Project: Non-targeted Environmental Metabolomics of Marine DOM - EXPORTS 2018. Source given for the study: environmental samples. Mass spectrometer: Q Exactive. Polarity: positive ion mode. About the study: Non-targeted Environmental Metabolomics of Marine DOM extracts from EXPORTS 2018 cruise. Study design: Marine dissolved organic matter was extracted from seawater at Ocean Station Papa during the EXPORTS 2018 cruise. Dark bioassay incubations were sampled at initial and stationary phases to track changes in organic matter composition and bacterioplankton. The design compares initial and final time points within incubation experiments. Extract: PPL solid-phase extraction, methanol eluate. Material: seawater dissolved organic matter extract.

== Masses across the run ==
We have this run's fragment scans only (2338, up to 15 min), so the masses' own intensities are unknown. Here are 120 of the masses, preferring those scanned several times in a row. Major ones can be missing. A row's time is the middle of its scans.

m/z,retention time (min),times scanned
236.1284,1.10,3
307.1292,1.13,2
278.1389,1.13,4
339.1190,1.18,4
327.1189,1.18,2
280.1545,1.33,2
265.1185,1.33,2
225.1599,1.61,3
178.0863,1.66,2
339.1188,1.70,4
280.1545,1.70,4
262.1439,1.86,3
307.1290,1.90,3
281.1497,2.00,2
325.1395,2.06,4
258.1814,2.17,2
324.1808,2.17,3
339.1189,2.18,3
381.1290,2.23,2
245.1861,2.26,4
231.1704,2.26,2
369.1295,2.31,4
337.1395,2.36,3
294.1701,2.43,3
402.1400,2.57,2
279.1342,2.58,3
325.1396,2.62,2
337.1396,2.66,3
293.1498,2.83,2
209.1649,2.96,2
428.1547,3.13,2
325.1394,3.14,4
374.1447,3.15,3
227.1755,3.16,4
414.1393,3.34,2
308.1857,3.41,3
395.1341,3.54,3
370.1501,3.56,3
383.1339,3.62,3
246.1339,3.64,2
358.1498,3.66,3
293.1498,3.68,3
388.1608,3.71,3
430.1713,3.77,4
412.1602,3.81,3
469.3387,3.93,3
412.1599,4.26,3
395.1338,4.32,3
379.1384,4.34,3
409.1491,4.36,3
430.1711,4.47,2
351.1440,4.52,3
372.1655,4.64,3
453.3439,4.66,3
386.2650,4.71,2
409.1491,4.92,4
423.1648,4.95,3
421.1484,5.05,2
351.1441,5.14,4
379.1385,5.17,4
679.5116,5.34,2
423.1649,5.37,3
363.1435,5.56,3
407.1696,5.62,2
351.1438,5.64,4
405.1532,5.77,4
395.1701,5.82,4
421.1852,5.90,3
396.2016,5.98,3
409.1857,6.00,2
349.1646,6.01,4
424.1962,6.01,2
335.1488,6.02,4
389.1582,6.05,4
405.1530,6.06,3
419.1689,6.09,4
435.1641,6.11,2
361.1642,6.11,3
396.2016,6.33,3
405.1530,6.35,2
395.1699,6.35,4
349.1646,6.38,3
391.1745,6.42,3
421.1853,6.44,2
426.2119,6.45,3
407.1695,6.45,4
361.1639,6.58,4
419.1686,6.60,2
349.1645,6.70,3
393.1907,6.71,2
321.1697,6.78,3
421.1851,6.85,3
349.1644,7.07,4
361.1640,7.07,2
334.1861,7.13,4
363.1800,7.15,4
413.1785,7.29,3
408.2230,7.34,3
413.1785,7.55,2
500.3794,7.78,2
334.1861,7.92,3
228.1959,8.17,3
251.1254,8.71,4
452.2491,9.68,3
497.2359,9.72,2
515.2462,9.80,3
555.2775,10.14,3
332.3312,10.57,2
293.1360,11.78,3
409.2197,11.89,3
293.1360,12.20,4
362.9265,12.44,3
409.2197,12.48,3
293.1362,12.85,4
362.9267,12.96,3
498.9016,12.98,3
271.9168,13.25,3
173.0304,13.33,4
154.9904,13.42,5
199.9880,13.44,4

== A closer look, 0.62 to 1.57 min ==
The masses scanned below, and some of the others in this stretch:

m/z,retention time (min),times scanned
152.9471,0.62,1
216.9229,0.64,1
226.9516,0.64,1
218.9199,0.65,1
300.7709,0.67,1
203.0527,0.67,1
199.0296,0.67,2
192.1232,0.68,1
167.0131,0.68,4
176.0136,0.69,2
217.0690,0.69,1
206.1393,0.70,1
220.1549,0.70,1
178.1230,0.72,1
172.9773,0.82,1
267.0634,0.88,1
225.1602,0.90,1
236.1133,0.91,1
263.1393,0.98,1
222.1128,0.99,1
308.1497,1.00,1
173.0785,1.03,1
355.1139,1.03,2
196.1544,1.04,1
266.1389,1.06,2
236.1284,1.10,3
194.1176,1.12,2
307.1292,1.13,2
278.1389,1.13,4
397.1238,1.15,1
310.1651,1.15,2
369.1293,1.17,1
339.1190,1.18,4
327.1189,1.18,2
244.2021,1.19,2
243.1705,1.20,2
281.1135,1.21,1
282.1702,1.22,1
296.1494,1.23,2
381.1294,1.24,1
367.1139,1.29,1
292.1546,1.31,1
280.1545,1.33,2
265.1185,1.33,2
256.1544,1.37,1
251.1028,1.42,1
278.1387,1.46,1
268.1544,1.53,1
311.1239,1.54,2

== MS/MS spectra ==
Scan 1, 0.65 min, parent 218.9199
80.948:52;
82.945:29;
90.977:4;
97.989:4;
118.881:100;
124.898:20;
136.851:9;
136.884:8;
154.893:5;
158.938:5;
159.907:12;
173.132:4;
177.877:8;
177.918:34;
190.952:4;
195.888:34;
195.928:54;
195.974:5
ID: Reads as inorganic or metal-containing ion.

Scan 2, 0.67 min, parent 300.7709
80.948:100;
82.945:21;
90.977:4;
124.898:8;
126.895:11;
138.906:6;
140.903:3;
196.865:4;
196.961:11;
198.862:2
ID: Reads as inorganic or metal-containing ion.

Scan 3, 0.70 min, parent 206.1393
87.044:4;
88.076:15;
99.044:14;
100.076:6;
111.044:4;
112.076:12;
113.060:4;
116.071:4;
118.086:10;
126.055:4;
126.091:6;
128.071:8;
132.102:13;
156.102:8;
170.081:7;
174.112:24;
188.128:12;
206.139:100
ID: [M+H]+ of C9H19NO4; a weak lead is 4-(dimethylamino)-2-methoxy-6-methyloxane-3,5-diol, COC1OC(C)C(O)C(N(C)C)C1O or something close to it.
Annotated peaks:
  206.139 C9H20NO4+ precursor
  188.128 C9H18NO3+ loss of H2O
  174.112 C8H16NO3+ loss of CH4O
  156.102 C8H14NO2+
  132.102 C6H14NO2+ loss of C3H6O2
  128.071 C6H10NO2+
  126.091 C7H12NO+
  126.055 C6H8NO2+
  118.086 C5H12NO2+ loss of C4H8O2
  116.071 C5H10NO2+ loss of C4H10O2
  113.060 C6H9O2+
  112.076 C6H10NO+
  111.044 C6H7O2+
  100.076 C5H10NO+ loss of C4H10O3
  99.044 C5H7O2+
  88.076 C4H10NO+ loss of C5H10O3
  87.044 C4H7O2+ loss of C5H13NO2
Candidates for C9H19NO4 [M+H]+, with the chance of each:
  4-(dimethylamino)-2-methoxy-6-methyloxane-3,5-diol, COC1OC(C)C(O)C(N(C)C)C1O: 0.17
  none of these: 0.83

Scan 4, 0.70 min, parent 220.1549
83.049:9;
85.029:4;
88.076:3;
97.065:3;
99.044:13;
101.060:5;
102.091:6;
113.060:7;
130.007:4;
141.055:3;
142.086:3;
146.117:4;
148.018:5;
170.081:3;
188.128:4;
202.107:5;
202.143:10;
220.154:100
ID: C10H22NO4+; most likely C10H21NO4 as [M+H]+. No structure assigned.
Annotated peaks:
  220.154 C10H22NO4+ precursor
  202.143 C10H20NO3+ loss of H2O
  188.128 C9H18NO3+ loss of CH4O
  146.117 C7H16NO2+ loss of C3H6O2
  142.086 C7H12NO2+
  113.060 C6H9O2+
  102.091 C5H12NO+ loss of C5H10O3
  101.060 C5H9O2+ loss of C5H13NO2
  99.044 C5H7O2+
  97.065 C6H9O+
  88.076 C4H10NO+ loss of C6H12O3
  85.029 C4H5O2+
  83.049 C5H7O+

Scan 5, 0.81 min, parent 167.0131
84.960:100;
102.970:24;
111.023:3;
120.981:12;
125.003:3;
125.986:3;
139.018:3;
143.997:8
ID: Reads as inorganic or metal-containing ion.

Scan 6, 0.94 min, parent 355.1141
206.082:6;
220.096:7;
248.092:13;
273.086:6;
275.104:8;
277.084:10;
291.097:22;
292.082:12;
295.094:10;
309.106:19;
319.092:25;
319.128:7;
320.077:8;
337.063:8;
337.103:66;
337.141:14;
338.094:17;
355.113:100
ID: C15H19N2O8+; most likely C15H18N2O8 as [M+H]+. No structure assigned.
Annotated peaks:
  355.113 C15H19N2O8+ precursor
  337.103 C15H17N2O7+ loss of H2O
  320.077 C15H14NO7+ loss of H2O + NH3
  319.092 C15H15N2O6+ loss of 2 H2O
  292.082 C14H14NO6+ loss of CH5NO2
  291.097 C14H15N2O5+ loss of CH2O2 + H2O
  275.104 C14H15N2O4+ loss of CH4O4
  248.092 C13H14NO4+ loss of C2H5NO4
  220.096 C12H14NO3+ loss of C3H5NO5
  206.082 C11H12NO3+ loss of C4H7NO5

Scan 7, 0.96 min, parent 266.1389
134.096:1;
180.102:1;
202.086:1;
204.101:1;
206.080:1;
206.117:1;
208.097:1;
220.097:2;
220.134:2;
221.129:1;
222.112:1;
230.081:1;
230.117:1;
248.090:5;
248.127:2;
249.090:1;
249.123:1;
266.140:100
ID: Ion formula C14H20NO4+; adduct and structure open.
Annotated peaks:
  266.140 C14H20NO4+ precursor
  248.127 C14H18NO3+ loss of H2O
  230.117 C14H16NO2+ loss of 2 H2O
  222.112 C12H16NO3+ loss of C2H4O
  220.134 C13H18NO2+ loss of CH2O2
  220.097 C12H14NO3+ loss of C2H6O
  208.097 C11H14NO3+ loss of C3H6O
  206.117 C12H16NO2+ loss of C2H4O2
  202.086 C12H12NO2+
  180.102 C10H14NO2+ loss of C4H6O2
  134.096 C9H12N+ loss of C5H8O4

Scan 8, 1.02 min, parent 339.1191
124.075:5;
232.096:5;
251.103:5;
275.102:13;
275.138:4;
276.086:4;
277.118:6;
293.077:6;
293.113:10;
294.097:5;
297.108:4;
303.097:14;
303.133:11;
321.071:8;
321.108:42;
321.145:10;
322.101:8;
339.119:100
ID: C15H19N2O7+; most likely C15H18N2O7 as [M+H]+. No structure assigned.
Annotated peaks:
  339.119 C15H19N2O7+ precursor
  321.108 C15H17N2O6+ loss of H2O
  303.097 C15H15N2O5+ loss of 2 H2O
  297.108 C13H17N2O6+ loss of C2H2O
  294.097 C14H16NO6+ loss of CH3NO
  293.113 C14H17N2O5+ loss of CH2O2
  293.077 C13H13N2O6+ loss of C2H6O
  277.118 C14H17N2O4+ loss of CH2O3
  276.086 C14H14NO5+ loss of CH5NO2
  275.102 C14H15N2O4+ loss of CH2O2 + H2O
  251.103 C12H15N2O4+ loss of C3H4O3
  232.096 C13H14NO3+ loss of C2H5NO4
  124.075 C7H10NO+

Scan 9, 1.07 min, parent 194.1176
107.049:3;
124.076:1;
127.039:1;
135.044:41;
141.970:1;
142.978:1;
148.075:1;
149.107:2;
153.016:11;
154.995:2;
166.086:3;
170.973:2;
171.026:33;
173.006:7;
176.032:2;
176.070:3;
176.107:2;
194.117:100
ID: Ion formula C11H16NO2+; adduct and structure open.

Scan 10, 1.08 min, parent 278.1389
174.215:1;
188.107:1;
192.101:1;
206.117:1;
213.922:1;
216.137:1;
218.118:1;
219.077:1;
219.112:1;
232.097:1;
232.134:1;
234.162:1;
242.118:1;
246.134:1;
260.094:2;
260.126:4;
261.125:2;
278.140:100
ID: Ion formula probably C15H20NO4+.

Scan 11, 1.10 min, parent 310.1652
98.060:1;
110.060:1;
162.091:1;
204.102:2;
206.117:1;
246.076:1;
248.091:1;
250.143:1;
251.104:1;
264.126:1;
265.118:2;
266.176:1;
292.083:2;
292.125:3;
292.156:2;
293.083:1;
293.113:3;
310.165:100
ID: Ion formula probably C16H24NO5+.

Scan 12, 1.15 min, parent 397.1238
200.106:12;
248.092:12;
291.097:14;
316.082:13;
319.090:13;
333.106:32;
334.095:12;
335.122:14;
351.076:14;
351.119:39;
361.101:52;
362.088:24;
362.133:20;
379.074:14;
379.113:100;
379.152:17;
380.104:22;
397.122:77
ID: Losses from the precursor: H2O to 379.113, H2O + NH3 to 362.088, CH2O2 to 351.119. No formula scored well. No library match.

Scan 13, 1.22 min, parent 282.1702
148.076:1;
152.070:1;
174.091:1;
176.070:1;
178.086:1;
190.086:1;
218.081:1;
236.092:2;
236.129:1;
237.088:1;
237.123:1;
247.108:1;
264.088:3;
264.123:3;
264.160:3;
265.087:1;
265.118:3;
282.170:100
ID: Ion formula C15H24NO4+; adduct and structure open.

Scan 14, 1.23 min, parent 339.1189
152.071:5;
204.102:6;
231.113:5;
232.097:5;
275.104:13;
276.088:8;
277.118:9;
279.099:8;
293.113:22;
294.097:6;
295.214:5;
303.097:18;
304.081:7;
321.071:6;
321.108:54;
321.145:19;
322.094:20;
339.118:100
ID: C15H19N2O7+; most likely C15H18N2O7 as [M+H]+. No structure assigned.
Annotated peaks:
  339.118 C15H19N2O7+ precursor
  321.108 C15H17N2O6+ loss of H2O
  304.081 C15H14NO6+ loss of H2O + NH3
  303.097 C15H15N2O5+ loss of 2 H2O
  294.097 C14H16NO6+ loss of CH3NO
  293.113 C14H17N2O5+ loss of CH2O2
  279.099 C13H15N2O5+ loss of C2H4O2
  277.118 C14H17N2O4+ loss of CH2O3
  276.088 C14H14NO5+ loss of CH5NO2
  232.097 C13H14NO3+ loss of C2H5NO4
  231.113 C13H15N2O2+ loss of C2H4O5
  204.102 C12H14NO2+ loss of C3H5NO5
  152.071 C8H10NO2+ loss of C7H9NO5

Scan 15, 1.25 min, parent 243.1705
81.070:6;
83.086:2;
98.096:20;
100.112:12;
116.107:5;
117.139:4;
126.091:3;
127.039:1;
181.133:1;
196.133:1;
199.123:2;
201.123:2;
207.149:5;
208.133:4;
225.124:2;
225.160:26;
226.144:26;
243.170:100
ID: Ion formula C12H23N2O3+; adduct and structure open.
Annotated peaks:
  243.170 C12H23N2O3+ precursor
  226.144 C12H20NO3+ loss of NH3
  225.160 C12H21N2O2+ loss of H2O
  208.133 C12H18NO2+ loss of H2O + NH3
  207.149 C12H19N2O+ loss of 2 H2O
  201.123 C9H17N2O3+ loss of C3H6
  196.133 C11H18NO2+ loss of CH5NO
  181.133 C10H17N2O+ loss of C2H6O2
  127.039 C6H7O3+ loss of C6H16N2
  126.091 C7H12NO+ loss of C5H11NO2
  117.139 C6H17N2+ loss of C6H6O3
  116.107 C6H14NO+ loss of C6H9NO2
  100.112 C6H14N+ loss of C6H9NO3
  98.096 C6H12N+ loss of C6H11NO3
  83.086 C6H11+ loss of C6H12N2O3
  81.070 C6H9+ loss of C6H14N2O3

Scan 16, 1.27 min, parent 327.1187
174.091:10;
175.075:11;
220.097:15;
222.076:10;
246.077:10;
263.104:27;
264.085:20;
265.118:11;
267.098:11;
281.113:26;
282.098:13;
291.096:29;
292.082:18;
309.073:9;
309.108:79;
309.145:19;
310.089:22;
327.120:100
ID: Ion formula C14H19N2O7+; adduct and structure open. Likely class: Carboxylic acids and derivatives.
Annotated peaks:
  327.120 C14H19N2O7+ precursor
  309.108 C14H17N2O6+ loss of H2O
  292.082 C14H14NO6+ loss of H2O + NH3
  282.098 C13H16NO6+ loss of CH3NO
  281.113 C13H17N2O5+ loss of CH2O2
  267.098 C12H15N2O5+ loss of C2H4O2
  265.118 C13H17N2O4+ loss of CH2O3
  246.077 C13H12NO4+
  222.076 C11H12NO4+ loss of C3H7NO3
  220.097 C12H14NO3+ loss of C2H5NO4
  175.075 C11H11O2+ loss of C3H8N2O5
  174.091 C11H12NO+ loss of C3H7NO6

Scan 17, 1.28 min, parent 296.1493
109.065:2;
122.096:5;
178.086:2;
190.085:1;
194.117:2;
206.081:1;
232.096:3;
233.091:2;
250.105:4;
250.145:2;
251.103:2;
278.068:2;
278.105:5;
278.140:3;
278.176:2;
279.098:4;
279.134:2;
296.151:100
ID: Ion formula C15H22NO5+; adduct and structure open. This ion alone may not settle the call.

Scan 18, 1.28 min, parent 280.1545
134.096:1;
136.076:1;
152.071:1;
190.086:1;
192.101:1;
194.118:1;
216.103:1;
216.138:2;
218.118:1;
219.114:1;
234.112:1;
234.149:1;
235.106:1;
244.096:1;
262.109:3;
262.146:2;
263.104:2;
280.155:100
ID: Ion formula C15H22NO4+; adduct and structure open.

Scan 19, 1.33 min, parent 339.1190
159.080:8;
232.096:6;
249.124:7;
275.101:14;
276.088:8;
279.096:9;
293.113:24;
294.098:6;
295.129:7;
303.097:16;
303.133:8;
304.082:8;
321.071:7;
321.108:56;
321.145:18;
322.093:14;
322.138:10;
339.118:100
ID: C15H19N2O7+; most likely C15H18N2O7 as [M+H]+. No structure assigned.
Annotated peaks:
  339.118 C15H19N2O7+ precursor
  322.093 C15H16NO7+ loss of NH3
  321.108 C15H17N2O6+ loss of H2O
  304.082 C15H14NO6+ loss of H2O + NH3
  295.129 C14H19N2O5+ loss of CO2
  294.098 C14H16NO6+ loss of CH3NO
  293.113 C14H17N2O5+ loss of CH2O2
  249.124 C13H17N2O3+ loss of C2H2O4
  232.096 C13H14NO3+ loss of C2H5NO4
  159.080 C11H11O+ loss of C4H8N2O6

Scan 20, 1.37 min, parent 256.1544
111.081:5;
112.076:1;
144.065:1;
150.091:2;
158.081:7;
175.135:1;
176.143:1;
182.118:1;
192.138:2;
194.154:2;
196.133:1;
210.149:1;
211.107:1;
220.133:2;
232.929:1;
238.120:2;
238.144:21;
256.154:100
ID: Ion formula C13H22NO4+; adduct and structure open.
Annotated peaks:
  256.154 C13H22NO4+ precursor
  238.144 C13H20NO3+ loss of H2O
  220.133 C13H18NO2+ loss of 2 H2O
  210.149 C12H20NO2+ loss of CH2O2
  196.133 C11H18NO2+ loss of C2H4O2
  194.154 C12H20NO+ loss of CH2O3
  192.138 C12H18NO+ loss of CH2O2 + H2O
  182.118 C10H16NO2+ loss of C3H6O2
  176.143 C12H18N+ loss of CH4O4
  158.081 C7H12NO3+ loss of C6H10O
  150.091 C9H12NO+ loss of C4H10O3
  144.065 C6H10NO3+ loss of C7H12O
  112.076 C6H10NO+ loss of C7H12O3
  111.081 C7H11O+ loss of C6H11NO3

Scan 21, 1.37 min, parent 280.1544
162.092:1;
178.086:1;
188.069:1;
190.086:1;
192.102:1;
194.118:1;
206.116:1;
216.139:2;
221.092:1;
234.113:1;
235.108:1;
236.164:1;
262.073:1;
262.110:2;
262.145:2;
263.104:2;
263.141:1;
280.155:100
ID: Ion formula probably C15H22NO4+.
Annotated peaks:
  280.155 C15H22NO4+ precursor
  262.145 C15H20NO3+ loss of H2O
  236.164 C14H22NO2+ loss of CO2
  234.113 C13H16NO3+ loss of C2H6O
  216.139 C14H18NO+ loss of CH2O2 + H2O
  194.118 C11H16NO2+ loss of C4H6O2
  192.102 C11H14NO2+ loss of C4H8O2
  190.086 C11H12NO2+ loss of C4H10O2
  178.086 C10H12NO2+ loss of C5H10O2
  162.092 C10H12NO+ loss of C5H10O3

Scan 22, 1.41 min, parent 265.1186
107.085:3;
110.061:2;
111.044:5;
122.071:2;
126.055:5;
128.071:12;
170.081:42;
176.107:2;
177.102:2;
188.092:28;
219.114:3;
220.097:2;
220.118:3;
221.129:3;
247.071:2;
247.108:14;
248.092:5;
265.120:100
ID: C13H17N2O4+; most likely C13H16N2O4 as [M+H]+. No structure assigned.
Annotated peaks:
  265.120 C13H17N2O4+ precursor
  248.092 C13H14NO4+ loss of NH3
  247.108 C13H15N2O3+ loss of H2O
  221.129 C12H17N2O2+ loss of CO2
  220.097 C12H14NO3+ loss of CH3NO
  219.114 C12H15N2O2+ loss of CH2O2
  188.092 C8H14NO4+ loss of C5H3N
  177.102 C10H13N2O+ loss of C3H4O3
  176.107 C11H14NO+ loss of C2H3NO3
  170.081 C8H12NO3+ loss of C5H5NO
  128.071 C6H10NO2+ loss of C7H7NO2
  126.055 C6H8NO2+ loss of C7H9NO2
  111.044 C6H7O2+ loss of C7H10N2O2
  110.061 C6H8NO+ loss of C7H9NO3
  107.085 C8H11+ loss of C5H6N2O4

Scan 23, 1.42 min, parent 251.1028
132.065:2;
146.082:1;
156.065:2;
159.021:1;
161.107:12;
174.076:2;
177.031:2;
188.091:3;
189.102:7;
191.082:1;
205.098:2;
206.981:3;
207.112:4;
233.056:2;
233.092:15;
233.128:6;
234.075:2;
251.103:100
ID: Ion formula C12H15N2O4+; adduct and structure open.
Annotated peaks:
  251.103 C12H15N2O4+ precursor
  233.092 C12H13N2O3+ loss of H2O
  207.112 C11H15N2O2+ loss of CO2
  205.098 C11H13N2O2+ loss of CH2O2
  191.082 C10H11N2O2+ loss of C2H4O2
  189.102 C11H13N2O+ loss of CH2O3
  174.076 C7H12NO4+ loss of C5H3N
  161.107 C10H13N2+ loss of C2H2O4
  156.065 C7H10NO3+ loss of C5H5NO
  146.082 C6H12NO3+ loss of C6H3NO
  132.065 C5H10NO3+ loss of C7H5NO

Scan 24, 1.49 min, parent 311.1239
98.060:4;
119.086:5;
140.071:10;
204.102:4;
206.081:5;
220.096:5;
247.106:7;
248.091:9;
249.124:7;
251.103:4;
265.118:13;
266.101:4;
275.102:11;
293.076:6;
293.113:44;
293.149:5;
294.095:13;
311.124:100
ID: C14H19N2O6+; most likely C14H18N2O6 as [M+H]+. No structure assigned.
Annotated peaks:
  311.124 C14H19N2O6+ precursor
  293.113 C14H17N2O5+ loss of H2O
  275.102 C14H15N2O4+ loss of 2 H2O
  265.118 C13H17N2O4+ loss of CH2O2
  251.103 C12H15N2O4+ loss of C2H4O2
  249.124 C13H17N2O3+ loss of CH2O3
  248.091 C13H14NO4+ loss of CH5NO2
  220.096 C12H14NO3+ loss of C2H5NO3
  206.081 C11H12NO3+ loss of C3H7NO3
  204.102 C12H14NO2+ loss of C2H5NO4
  140.071 C7H10NO2+ loss of C7H9NO4
  119.086 C9H11+ loss of C5H8N2O6
  98.060 C5H8NO+

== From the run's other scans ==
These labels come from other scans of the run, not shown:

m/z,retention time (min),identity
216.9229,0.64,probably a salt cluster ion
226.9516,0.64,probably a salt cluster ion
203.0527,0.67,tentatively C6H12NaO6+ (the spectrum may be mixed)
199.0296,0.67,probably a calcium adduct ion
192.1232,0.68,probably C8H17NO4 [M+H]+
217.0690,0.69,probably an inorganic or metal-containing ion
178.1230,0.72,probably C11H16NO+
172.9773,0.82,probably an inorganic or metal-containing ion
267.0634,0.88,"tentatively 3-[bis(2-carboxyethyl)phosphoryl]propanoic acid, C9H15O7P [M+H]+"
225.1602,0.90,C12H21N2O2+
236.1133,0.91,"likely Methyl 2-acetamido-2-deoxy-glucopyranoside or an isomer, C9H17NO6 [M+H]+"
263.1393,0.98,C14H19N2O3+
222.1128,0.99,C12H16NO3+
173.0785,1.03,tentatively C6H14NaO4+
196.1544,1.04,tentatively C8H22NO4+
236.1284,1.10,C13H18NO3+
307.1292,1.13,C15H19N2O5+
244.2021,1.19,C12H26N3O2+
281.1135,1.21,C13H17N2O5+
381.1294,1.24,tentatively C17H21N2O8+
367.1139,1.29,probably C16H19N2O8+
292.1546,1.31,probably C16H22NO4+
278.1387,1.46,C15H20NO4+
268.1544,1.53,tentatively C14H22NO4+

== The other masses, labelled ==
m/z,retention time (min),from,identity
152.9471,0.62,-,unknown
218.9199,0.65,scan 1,probably an inorganic or metal-containing ion
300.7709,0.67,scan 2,probably an inorganic or metal-containing ion
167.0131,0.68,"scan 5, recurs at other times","probably an inorganic or metal-containing ion (perhaps background, or a peak's tail)"
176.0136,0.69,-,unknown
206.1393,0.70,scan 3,"tentatively 4-(dimethylamino)-2-methoxy-6-methyloxane-3,5-diol or an isomer, C9H19NO4 [M+H]+"
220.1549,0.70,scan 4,probably C10H21NO4 [M+H]+
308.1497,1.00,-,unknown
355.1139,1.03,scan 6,probably C15H18N2O8 [M+H]+
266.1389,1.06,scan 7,C14H20NO4+
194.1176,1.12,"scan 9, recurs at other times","probably C11H16NO2+ (perhaps background, or a peak's tail)"
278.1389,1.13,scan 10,tentatively C15H20NO4+
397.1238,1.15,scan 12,unknown
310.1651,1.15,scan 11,tentatively C16H24NO5+
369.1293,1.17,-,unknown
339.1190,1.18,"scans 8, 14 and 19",probably C15H18N2O7 [M+H]+
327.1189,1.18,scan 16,C14H19N2O7+
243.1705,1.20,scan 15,C12H23N2O3+
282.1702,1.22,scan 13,probably C15H24NO4+
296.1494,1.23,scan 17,probably C15H22NO5+
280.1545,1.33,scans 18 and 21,probably C15H22NO4+
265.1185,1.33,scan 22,probably C13H16N2O4 [M+H]+
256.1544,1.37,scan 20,C13H22NO4+
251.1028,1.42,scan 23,C12H15N2O4+
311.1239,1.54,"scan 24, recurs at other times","probably C14H18N2O6 [M+H]+ (perhaps background, or a peak's tail)"